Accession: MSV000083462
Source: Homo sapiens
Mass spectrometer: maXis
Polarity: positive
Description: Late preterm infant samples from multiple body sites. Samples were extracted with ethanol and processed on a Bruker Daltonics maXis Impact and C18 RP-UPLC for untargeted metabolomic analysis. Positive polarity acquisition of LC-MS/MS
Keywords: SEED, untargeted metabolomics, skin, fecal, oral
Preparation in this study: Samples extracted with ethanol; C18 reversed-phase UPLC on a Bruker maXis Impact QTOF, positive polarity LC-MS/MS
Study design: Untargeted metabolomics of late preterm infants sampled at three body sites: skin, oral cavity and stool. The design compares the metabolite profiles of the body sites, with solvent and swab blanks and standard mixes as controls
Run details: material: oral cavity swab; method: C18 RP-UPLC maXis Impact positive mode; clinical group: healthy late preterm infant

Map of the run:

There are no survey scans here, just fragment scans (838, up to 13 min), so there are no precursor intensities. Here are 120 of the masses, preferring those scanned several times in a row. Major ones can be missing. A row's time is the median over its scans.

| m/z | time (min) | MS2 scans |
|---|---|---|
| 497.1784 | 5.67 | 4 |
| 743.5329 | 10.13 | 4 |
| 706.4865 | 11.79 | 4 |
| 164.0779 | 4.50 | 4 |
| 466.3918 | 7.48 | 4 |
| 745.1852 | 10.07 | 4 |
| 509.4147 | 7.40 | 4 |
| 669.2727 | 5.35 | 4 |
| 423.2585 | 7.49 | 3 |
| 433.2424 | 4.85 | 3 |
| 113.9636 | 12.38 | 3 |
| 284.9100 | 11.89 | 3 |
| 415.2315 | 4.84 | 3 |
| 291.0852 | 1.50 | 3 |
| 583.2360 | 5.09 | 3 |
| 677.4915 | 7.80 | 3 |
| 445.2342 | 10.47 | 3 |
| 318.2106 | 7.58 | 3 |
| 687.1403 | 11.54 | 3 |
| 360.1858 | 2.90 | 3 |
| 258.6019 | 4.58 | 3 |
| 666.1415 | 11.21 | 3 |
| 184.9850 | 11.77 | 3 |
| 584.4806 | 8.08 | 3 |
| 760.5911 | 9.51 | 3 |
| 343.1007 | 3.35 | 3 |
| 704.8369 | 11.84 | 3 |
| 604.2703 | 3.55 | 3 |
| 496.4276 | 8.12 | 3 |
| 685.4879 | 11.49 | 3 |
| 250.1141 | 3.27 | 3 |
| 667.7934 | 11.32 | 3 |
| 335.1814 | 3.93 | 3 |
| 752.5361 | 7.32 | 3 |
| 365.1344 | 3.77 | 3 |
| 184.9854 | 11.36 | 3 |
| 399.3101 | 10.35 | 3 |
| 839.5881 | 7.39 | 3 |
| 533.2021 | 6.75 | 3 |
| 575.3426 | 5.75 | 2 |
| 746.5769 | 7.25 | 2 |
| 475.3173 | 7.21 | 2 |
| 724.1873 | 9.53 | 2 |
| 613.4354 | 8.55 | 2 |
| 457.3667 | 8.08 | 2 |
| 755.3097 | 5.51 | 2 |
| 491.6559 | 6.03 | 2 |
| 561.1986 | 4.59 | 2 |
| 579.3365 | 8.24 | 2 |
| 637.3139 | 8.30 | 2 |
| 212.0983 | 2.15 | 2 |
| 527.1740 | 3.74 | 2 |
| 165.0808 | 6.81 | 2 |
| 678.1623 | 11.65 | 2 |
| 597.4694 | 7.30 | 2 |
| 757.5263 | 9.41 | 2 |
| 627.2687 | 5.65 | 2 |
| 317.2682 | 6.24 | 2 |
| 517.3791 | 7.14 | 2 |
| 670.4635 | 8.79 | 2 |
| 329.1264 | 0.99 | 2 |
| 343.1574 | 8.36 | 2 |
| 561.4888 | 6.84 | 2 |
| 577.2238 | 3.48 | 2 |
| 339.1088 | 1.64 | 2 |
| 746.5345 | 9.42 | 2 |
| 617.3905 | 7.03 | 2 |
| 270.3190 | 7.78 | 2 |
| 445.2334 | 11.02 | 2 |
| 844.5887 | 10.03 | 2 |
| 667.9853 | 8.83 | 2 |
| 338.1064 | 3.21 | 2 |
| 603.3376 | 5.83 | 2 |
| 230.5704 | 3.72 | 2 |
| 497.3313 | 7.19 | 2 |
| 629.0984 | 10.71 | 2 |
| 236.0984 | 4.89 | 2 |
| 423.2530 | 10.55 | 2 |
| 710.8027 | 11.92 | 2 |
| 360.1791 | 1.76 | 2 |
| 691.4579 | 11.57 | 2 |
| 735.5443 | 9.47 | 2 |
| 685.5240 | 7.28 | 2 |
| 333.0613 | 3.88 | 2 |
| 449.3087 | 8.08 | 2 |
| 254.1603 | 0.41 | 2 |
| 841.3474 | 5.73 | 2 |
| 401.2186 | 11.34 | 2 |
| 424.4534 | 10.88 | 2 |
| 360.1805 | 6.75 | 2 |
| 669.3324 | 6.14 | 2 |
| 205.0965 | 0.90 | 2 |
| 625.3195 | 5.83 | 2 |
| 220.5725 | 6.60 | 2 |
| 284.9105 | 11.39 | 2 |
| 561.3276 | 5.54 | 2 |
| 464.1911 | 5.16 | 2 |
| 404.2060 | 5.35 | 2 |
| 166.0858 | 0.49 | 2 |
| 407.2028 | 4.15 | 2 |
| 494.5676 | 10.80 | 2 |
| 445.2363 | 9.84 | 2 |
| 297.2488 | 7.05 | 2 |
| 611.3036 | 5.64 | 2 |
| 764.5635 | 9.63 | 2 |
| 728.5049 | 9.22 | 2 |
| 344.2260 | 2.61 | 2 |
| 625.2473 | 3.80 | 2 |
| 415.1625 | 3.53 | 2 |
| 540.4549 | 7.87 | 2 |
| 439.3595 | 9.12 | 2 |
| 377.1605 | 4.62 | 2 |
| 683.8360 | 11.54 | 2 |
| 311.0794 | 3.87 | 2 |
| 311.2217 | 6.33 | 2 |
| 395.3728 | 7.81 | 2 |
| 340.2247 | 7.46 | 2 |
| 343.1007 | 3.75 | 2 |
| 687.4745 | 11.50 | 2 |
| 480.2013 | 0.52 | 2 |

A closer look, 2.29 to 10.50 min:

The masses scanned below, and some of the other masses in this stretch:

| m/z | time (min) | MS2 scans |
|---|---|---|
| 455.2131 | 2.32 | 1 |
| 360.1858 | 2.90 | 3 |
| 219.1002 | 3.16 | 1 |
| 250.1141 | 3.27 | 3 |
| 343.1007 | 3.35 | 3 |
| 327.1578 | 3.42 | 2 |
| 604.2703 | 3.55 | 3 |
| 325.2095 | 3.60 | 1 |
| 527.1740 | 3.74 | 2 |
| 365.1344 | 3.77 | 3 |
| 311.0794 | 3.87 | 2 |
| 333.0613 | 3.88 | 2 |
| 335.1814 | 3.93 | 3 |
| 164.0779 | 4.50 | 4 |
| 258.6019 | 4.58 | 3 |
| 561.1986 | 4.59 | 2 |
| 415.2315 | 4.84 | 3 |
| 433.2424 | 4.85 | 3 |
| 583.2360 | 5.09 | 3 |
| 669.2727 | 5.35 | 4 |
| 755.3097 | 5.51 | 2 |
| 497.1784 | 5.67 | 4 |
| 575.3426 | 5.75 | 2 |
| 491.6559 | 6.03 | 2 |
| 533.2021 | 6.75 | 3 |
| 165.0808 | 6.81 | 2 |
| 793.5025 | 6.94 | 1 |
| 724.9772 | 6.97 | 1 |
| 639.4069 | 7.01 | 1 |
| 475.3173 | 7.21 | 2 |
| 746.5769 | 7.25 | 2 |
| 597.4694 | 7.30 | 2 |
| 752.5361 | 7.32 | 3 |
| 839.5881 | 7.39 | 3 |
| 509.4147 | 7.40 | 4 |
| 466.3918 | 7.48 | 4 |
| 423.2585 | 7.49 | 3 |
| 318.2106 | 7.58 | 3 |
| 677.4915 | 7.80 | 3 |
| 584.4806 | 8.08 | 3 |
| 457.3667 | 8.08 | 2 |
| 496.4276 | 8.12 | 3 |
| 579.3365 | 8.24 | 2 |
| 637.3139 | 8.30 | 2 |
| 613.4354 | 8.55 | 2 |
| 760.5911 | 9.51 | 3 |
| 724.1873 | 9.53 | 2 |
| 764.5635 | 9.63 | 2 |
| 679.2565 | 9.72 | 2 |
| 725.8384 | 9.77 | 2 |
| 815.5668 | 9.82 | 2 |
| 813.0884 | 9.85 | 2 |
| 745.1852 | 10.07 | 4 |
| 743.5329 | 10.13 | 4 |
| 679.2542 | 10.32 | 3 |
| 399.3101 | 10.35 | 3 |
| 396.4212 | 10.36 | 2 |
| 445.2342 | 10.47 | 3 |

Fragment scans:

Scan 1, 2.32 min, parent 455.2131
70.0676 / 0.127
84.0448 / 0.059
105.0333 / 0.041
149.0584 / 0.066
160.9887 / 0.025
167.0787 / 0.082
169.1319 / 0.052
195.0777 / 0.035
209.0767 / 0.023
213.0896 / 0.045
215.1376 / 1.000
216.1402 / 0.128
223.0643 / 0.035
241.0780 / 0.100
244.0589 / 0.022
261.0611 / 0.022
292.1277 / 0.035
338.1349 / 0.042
Ion C20H31N4O8+, likely [M+H]+ of C20H30N4O8; structure open. (p = 0.97). Class: Polypeptides.
Structure candidates for C20H30N4O8 [M+H]+, most likely first: CC(C)C(NC(=O)C1CCCN1C(=O)C(CCC(=O)O)NC(=O)C1CCC(=O)N1)C(=O)O (in silico) (0.22); not listed (0.78)
Peaks: 84.0448 C4H6NO+; 105.0333 C7H5O+; 149.0584 C9H9O2+; 213.0896 C14H13O2+; 215.1376 C10H19N2O3+; 241.0780 C5H13N4O7+; 338.1349 C15H20N3O6+

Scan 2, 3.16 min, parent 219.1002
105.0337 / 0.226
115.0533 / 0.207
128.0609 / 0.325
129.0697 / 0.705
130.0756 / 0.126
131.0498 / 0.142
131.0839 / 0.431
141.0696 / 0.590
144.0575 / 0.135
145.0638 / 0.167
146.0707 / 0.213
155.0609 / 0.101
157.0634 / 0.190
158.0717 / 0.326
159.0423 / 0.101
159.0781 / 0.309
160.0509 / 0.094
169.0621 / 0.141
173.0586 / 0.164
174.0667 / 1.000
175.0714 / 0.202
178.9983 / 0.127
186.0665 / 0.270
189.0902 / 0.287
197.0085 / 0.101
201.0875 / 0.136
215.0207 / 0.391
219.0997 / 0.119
Ion formula C13H15O3+; adduct and structure open. (p = 1.00).
Peaks: 105.0337 C7H5O+; 115.0533 C9H7+; 128.0609 C10H8+•; 129.0697 C10H9+ (loss of C3H6O3); 141.0696 C11H9+ (loss of C2H6O3); 144.0575 C10H8O+•; 145.0638 C10H9O+ (loss of C3H6O2); 157.0634 C11H9O+ (loss of C2H6O2); 158.0717 C11H10O+•; 173.0586 C11H9O2+ (loss of C2H6O); 174.0667 C11H10O2+•; 186.0665 C12H10O2+•; 189.0902 C12H13O2+ (loss of CH2O); 219.0997 C13H15O3+ (precursor)

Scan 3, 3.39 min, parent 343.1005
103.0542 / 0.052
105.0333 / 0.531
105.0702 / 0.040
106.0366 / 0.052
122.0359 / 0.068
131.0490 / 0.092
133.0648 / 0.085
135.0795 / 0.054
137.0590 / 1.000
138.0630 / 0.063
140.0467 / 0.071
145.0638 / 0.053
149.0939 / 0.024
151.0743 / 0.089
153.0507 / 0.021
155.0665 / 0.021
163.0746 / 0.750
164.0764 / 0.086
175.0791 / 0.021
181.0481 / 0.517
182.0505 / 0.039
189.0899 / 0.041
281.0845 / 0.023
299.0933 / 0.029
Ion formula C15H19O9+; adduct and structure open. (p = 0.97).
Peaks: 103.0542 C8H7+; 105.0333 C7H5O+; 105.0702 C8H9+; 131.0490 C9H7O+; 133.0648 C9H9O+; 135.0795 C9H11O+; 137.0590 C8H9O2+; 145.0638 C10H9O+; 151.0743 C9H11O2+; 163.0746 C10H11O2+; 181.0481 C9H9O4+; 189.0899 C12H13O2+

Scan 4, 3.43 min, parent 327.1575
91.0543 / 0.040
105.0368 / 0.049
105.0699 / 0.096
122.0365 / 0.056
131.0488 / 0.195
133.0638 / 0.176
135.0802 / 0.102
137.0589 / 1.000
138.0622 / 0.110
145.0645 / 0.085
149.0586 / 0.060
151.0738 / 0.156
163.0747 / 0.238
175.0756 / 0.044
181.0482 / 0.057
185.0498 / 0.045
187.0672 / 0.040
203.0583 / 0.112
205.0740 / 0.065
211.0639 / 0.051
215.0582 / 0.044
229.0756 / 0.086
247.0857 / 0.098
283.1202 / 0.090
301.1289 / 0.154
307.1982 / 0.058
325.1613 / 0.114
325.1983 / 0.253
Ion formula C20H23O4+; adduct and structure open. (p = 1.00).
Structure candidates, most likely first: Secoisolariciresinol, COc1cc(CC(CO)C(CO)Cc2ccc(O)c(OC)c2)ccc1O as [M+H-2H2O]+ (0.26); CC=Cc1cc(OC)c2c(c1)C(C)C(c1ccc(O)c(OC)c1)O2 as [M+H]+ (0.04); not listed (0.70)
Peaks: 91.0543 C7H7+; 105.0699 C8H9+; 131.0488 C9H7O+; 133.0638 C9H9O+; 135.0802 C9H11O+; 137.0589 C8H9O2+; 145.0645 C10H9O+; 149.0586 C9H9O2+; 163.0747 C10H11O2+; 175.0756 C11H11O2+; 181.0482 C9H9O4+

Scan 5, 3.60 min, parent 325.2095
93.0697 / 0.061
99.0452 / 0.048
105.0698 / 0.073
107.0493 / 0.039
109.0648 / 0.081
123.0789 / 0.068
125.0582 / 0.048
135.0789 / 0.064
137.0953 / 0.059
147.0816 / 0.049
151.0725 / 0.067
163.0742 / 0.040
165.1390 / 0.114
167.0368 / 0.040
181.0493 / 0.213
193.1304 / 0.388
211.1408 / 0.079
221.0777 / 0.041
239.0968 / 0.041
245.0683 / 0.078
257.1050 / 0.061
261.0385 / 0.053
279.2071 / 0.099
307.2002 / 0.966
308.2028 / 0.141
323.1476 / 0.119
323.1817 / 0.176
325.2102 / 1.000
Ion formula C17H29N2O4+; adduct and structure open. (p = 1.00).
Peaks: 93.0697 C7H9+; 105.0698 C8H9+; 107.0493 C7H7O+; 109.0648 C7H9O+; 137.0953 C9H13O+; 163.0742 C10H11O2+; 165.1390 C10H17N2+; 181.0493 C9H9O4+; 279.2071 C16H27N2O2+ (loss of CH2O2); 307.2002 C17H27N2O3+ (loss of H2O); 325.2102 C17H29N2O4+ (precursor)

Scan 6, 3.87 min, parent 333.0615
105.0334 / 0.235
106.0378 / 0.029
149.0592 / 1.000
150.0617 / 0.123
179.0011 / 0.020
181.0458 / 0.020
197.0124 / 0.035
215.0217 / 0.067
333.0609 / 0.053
Likely Sulfadimethoxine, COc1cc(NS(=O)(=O)c2ccc(N)cc2)nc(OC)n1 (C12H14N4O4S, [M+Na]+). (p = 0.74). Class: Benzene and substituted derivatives. Another ion of the same compound would help confirm this.
Peaks: 105.0334 C7H5O+; 149.0592 C9H9O2+; 333.0609 C12H14N4NaO4S+ (precursor)

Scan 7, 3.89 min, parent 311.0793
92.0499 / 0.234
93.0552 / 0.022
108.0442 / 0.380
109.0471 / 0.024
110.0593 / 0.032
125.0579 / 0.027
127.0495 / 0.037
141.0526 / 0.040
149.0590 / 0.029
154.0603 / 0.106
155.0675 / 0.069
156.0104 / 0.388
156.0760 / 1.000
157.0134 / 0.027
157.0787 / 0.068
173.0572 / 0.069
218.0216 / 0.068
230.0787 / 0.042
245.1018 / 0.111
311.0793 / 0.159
Comes out with scan 6, and the two masses fit one molecule, C12H14N4O4S, as [M+Na]+ there and [M+H]+ here. The ion is then C12H15N4O4S+.
Peaks: 92.0499 C6H6N+; 108.0442 C6H6NO+; 154.0603 C6H8N3O2+; 156.0104 C6H6NO2S+; 156.0760 C6H10N3O2+; 218.0216 C6H8N3O4S+ (loss of C6H7N); 245.1018 C12H13N4O2+ (loss of H2O2S); 311.0793 C12H15N4O4S+ (precursor)

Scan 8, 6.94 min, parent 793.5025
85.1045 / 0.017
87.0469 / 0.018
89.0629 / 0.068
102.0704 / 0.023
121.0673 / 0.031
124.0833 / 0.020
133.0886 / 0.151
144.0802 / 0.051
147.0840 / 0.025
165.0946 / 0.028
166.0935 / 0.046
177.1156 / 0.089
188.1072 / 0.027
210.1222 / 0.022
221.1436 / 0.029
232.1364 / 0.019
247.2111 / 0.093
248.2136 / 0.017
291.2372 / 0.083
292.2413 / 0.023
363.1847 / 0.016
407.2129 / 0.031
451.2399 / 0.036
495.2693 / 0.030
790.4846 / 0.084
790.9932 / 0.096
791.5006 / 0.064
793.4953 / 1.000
Fragments with one fitting formula: 144.0802 C10H10N+.

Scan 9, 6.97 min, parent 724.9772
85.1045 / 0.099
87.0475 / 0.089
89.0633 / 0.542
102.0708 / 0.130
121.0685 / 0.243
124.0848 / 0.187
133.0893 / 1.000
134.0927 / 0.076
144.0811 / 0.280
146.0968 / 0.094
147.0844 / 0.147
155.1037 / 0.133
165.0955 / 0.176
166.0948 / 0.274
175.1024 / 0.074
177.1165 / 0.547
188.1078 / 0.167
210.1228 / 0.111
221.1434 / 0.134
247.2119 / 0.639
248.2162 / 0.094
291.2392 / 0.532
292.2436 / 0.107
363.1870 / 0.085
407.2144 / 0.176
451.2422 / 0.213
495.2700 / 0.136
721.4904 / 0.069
Fragments with one fitting formula: 146.0968 C10H12N+, 144.0811 C10H10N+.

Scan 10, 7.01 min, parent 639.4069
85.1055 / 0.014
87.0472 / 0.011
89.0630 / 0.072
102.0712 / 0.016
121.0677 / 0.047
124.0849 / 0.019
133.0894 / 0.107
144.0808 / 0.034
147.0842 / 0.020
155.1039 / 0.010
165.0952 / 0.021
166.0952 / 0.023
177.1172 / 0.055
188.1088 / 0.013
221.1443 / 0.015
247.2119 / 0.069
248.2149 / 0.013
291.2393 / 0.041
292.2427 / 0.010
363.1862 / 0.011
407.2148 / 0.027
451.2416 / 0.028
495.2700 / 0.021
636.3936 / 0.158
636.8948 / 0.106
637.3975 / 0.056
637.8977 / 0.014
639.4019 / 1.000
Tentative composition C33H60NaO10+. A better scan would help confirm this.

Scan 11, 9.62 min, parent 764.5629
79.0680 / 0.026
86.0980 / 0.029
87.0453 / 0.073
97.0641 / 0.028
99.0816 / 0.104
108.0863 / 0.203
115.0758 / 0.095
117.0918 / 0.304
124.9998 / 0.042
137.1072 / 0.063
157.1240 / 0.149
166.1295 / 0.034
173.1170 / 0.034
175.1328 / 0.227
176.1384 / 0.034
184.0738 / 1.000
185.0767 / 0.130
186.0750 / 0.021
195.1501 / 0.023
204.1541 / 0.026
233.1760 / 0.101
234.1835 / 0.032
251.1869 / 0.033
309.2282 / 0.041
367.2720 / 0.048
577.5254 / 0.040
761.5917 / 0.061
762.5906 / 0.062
Fragments with one fitting formula: 137.1072 C8H13N2+, 115.0758 C6H11O2+.

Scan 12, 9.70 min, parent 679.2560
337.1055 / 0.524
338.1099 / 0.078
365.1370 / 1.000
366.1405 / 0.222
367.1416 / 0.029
Level 4: C27H43N4O14P | [M+H]+.

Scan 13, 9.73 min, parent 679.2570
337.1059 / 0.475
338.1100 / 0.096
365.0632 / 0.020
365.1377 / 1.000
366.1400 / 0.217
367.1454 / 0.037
Formula candidates: C33H43O15+ 0.88. The first would be C33H42O15 as [M+H]+. If C33H43O15+: fragment formulas: 365.1377 C22H21O5+, 337.1059 C20H17O5+.

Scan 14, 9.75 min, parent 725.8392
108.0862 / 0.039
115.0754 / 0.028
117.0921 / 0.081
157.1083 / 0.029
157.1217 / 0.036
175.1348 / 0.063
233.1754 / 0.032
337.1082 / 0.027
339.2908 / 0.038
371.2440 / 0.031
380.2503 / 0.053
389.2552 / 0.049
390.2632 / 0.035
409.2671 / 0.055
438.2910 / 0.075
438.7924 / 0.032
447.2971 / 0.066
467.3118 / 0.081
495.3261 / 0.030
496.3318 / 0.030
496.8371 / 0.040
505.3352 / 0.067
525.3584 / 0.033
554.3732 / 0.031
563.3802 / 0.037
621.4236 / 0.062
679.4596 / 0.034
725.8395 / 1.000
Fragments with one fitting formula: 115.0754 C6H11O2+.

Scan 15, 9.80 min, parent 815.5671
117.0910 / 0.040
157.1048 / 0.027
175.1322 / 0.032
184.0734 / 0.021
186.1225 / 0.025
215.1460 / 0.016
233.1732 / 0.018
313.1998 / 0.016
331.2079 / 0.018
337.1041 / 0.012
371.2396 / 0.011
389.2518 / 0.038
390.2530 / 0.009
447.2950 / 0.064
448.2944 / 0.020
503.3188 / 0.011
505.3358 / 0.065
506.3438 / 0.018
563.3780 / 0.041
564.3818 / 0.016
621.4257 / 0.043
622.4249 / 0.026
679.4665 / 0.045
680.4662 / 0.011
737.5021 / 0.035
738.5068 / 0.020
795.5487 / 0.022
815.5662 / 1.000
Fragments with one fitting formula: 117.0910 C6H13O2+.

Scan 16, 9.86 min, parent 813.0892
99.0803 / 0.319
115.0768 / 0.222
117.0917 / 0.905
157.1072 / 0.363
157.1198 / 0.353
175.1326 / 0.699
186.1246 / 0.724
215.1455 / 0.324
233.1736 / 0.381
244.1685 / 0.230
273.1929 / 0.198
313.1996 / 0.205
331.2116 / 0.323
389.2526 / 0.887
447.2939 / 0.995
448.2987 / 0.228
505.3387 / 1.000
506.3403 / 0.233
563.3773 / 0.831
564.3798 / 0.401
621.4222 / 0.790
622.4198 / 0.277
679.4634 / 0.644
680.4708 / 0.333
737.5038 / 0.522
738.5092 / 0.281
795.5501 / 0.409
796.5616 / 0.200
Fragments with one fitting formula: 157.1072 C6H13N4O+, 99.0803 C6H11O+.

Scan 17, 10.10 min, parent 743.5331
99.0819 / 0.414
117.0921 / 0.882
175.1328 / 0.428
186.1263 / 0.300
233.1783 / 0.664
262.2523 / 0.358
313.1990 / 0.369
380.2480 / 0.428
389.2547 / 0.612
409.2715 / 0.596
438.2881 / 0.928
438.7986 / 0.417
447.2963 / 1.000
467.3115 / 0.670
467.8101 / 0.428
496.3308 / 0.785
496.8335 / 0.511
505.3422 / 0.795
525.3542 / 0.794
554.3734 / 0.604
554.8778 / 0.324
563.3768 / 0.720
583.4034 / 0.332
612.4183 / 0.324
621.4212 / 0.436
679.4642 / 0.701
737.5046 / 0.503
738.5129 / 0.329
Unassigned.

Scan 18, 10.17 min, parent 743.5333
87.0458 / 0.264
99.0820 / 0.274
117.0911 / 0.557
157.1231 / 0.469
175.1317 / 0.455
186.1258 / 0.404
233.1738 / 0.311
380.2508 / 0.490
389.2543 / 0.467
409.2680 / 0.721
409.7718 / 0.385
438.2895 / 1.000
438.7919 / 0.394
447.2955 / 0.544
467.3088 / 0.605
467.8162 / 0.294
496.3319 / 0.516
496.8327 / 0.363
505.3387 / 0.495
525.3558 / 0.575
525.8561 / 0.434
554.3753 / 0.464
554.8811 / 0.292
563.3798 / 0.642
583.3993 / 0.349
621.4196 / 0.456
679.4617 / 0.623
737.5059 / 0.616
Fragments with one fitting formula: 117.0911 C6H13O2+.

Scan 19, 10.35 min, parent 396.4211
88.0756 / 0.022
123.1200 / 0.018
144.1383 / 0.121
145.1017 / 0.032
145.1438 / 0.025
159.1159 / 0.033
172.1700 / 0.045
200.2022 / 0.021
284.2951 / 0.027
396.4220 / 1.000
Fragments with one fitting formula: 172.1700 C10H22NO+, 159.1159 C12H15+, 145.1017 C11H13+, 144.1383 C8H18NO+, 88.0756 C4H10NO+.

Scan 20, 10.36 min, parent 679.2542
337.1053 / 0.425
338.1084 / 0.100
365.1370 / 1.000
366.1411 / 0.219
Formula candidates: C33H43O15+ 0.30.

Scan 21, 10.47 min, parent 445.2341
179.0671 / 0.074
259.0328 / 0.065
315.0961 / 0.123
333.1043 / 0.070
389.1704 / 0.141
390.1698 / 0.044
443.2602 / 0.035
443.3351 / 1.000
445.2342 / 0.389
Tentative composition C20H39NaO7P+. Some main peaks are unassigned, so the spectrum may be mixed.

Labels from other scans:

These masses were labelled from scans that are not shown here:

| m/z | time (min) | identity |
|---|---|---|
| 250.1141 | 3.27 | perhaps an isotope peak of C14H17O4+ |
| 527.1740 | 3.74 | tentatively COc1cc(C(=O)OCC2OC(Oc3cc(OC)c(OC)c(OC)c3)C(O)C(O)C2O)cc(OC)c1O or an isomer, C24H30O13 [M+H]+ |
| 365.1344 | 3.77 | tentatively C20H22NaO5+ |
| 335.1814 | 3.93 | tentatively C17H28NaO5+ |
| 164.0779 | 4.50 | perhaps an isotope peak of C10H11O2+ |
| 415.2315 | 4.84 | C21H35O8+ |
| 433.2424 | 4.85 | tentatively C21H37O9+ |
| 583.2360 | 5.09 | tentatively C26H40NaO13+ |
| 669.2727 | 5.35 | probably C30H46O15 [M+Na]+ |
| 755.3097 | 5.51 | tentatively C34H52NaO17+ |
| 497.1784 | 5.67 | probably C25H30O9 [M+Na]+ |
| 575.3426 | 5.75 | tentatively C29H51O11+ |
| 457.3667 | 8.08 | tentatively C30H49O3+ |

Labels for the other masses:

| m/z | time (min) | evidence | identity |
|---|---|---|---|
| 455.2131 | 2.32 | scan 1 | probably C20H30N4O8 [M+H]+ |
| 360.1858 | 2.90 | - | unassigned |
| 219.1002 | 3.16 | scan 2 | C13H15O3+ |
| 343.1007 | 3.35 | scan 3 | C15H19O9+ |
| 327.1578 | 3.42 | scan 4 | C20H23O4+ |
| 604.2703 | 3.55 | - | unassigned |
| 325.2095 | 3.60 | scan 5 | C17H29N2O4+ |
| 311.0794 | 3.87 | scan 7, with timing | probably [M+H]+ of the molecule that gives 333.0613 (likely Sulfadimethoxine), often an added standard |
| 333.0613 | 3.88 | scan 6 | likely Sulfadimethoxine, C12H14N4O4S [M+Na]+, often an added standard |
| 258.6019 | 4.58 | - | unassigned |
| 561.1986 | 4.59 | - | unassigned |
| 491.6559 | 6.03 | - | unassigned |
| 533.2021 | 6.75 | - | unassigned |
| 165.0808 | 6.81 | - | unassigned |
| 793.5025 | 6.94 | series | probably an ethoxylated polymer, in a series with steps of C2H4O |
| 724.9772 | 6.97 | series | probably an ethoxylated polymer, in a series with steps of C2H4O |
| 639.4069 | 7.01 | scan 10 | tentatively C33H60NaO10+ |
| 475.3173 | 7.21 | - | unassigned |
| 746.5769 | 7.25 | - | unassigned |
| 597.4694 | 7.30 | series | probably an ethoxylated polymer, in a series with steps of C2H4O |
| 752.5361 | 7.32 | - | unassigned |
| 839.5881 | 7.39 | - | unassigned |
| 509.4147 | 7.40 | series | probably an ethoxylated polymer, in a series with steps of C2H4O |
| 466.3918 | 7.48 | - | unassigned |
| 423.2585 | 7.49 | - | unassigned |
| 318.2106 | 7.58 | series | probably an ethoxylated polymer, in a series with steps of C2H4O |
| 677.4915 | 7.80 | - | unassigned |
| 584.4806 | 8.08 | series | probably an ethoxylated polymer, in a series with steps of C2H4O |
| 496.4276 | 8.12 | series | probably an ethoxylated polymer, in a series with steps of C2H4O |
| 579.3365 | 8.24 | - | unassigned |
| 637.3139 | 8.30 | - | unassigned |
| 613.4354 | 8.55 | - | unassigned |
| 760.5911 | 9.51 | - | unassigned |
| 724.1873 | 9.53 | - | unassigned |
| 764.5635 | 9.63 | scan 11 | unassigned |
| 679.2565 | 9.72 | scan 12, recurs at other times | probably C27H43N4O14P [M+H]+ (perhaps background, or a peak's tail) |
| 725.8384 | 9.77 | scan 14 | unassigned |
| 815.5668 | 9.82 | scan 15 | unassigned |
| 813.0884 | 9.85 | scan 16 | unassigned |
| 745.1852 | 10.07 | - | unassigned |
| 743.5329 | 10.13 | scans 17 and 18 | unassigned |
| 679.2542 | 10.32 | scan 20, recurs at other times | unassigned (perhaps background, or a peak's tail) |
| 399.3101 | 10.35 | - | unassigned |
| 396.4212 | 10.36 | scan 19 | unassigned |
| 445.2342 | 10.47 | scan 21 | tentatively C20H39NaO7P+ (the spectrum may be mixed) |

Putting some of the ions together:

- At 3.88 min, 2 masses probably come from one molecule, likely Sulfadimethoxine (C12H14N4O4S), often an added standard: 333.0613 [M+Na]+ and 311.0794 [M+H]+.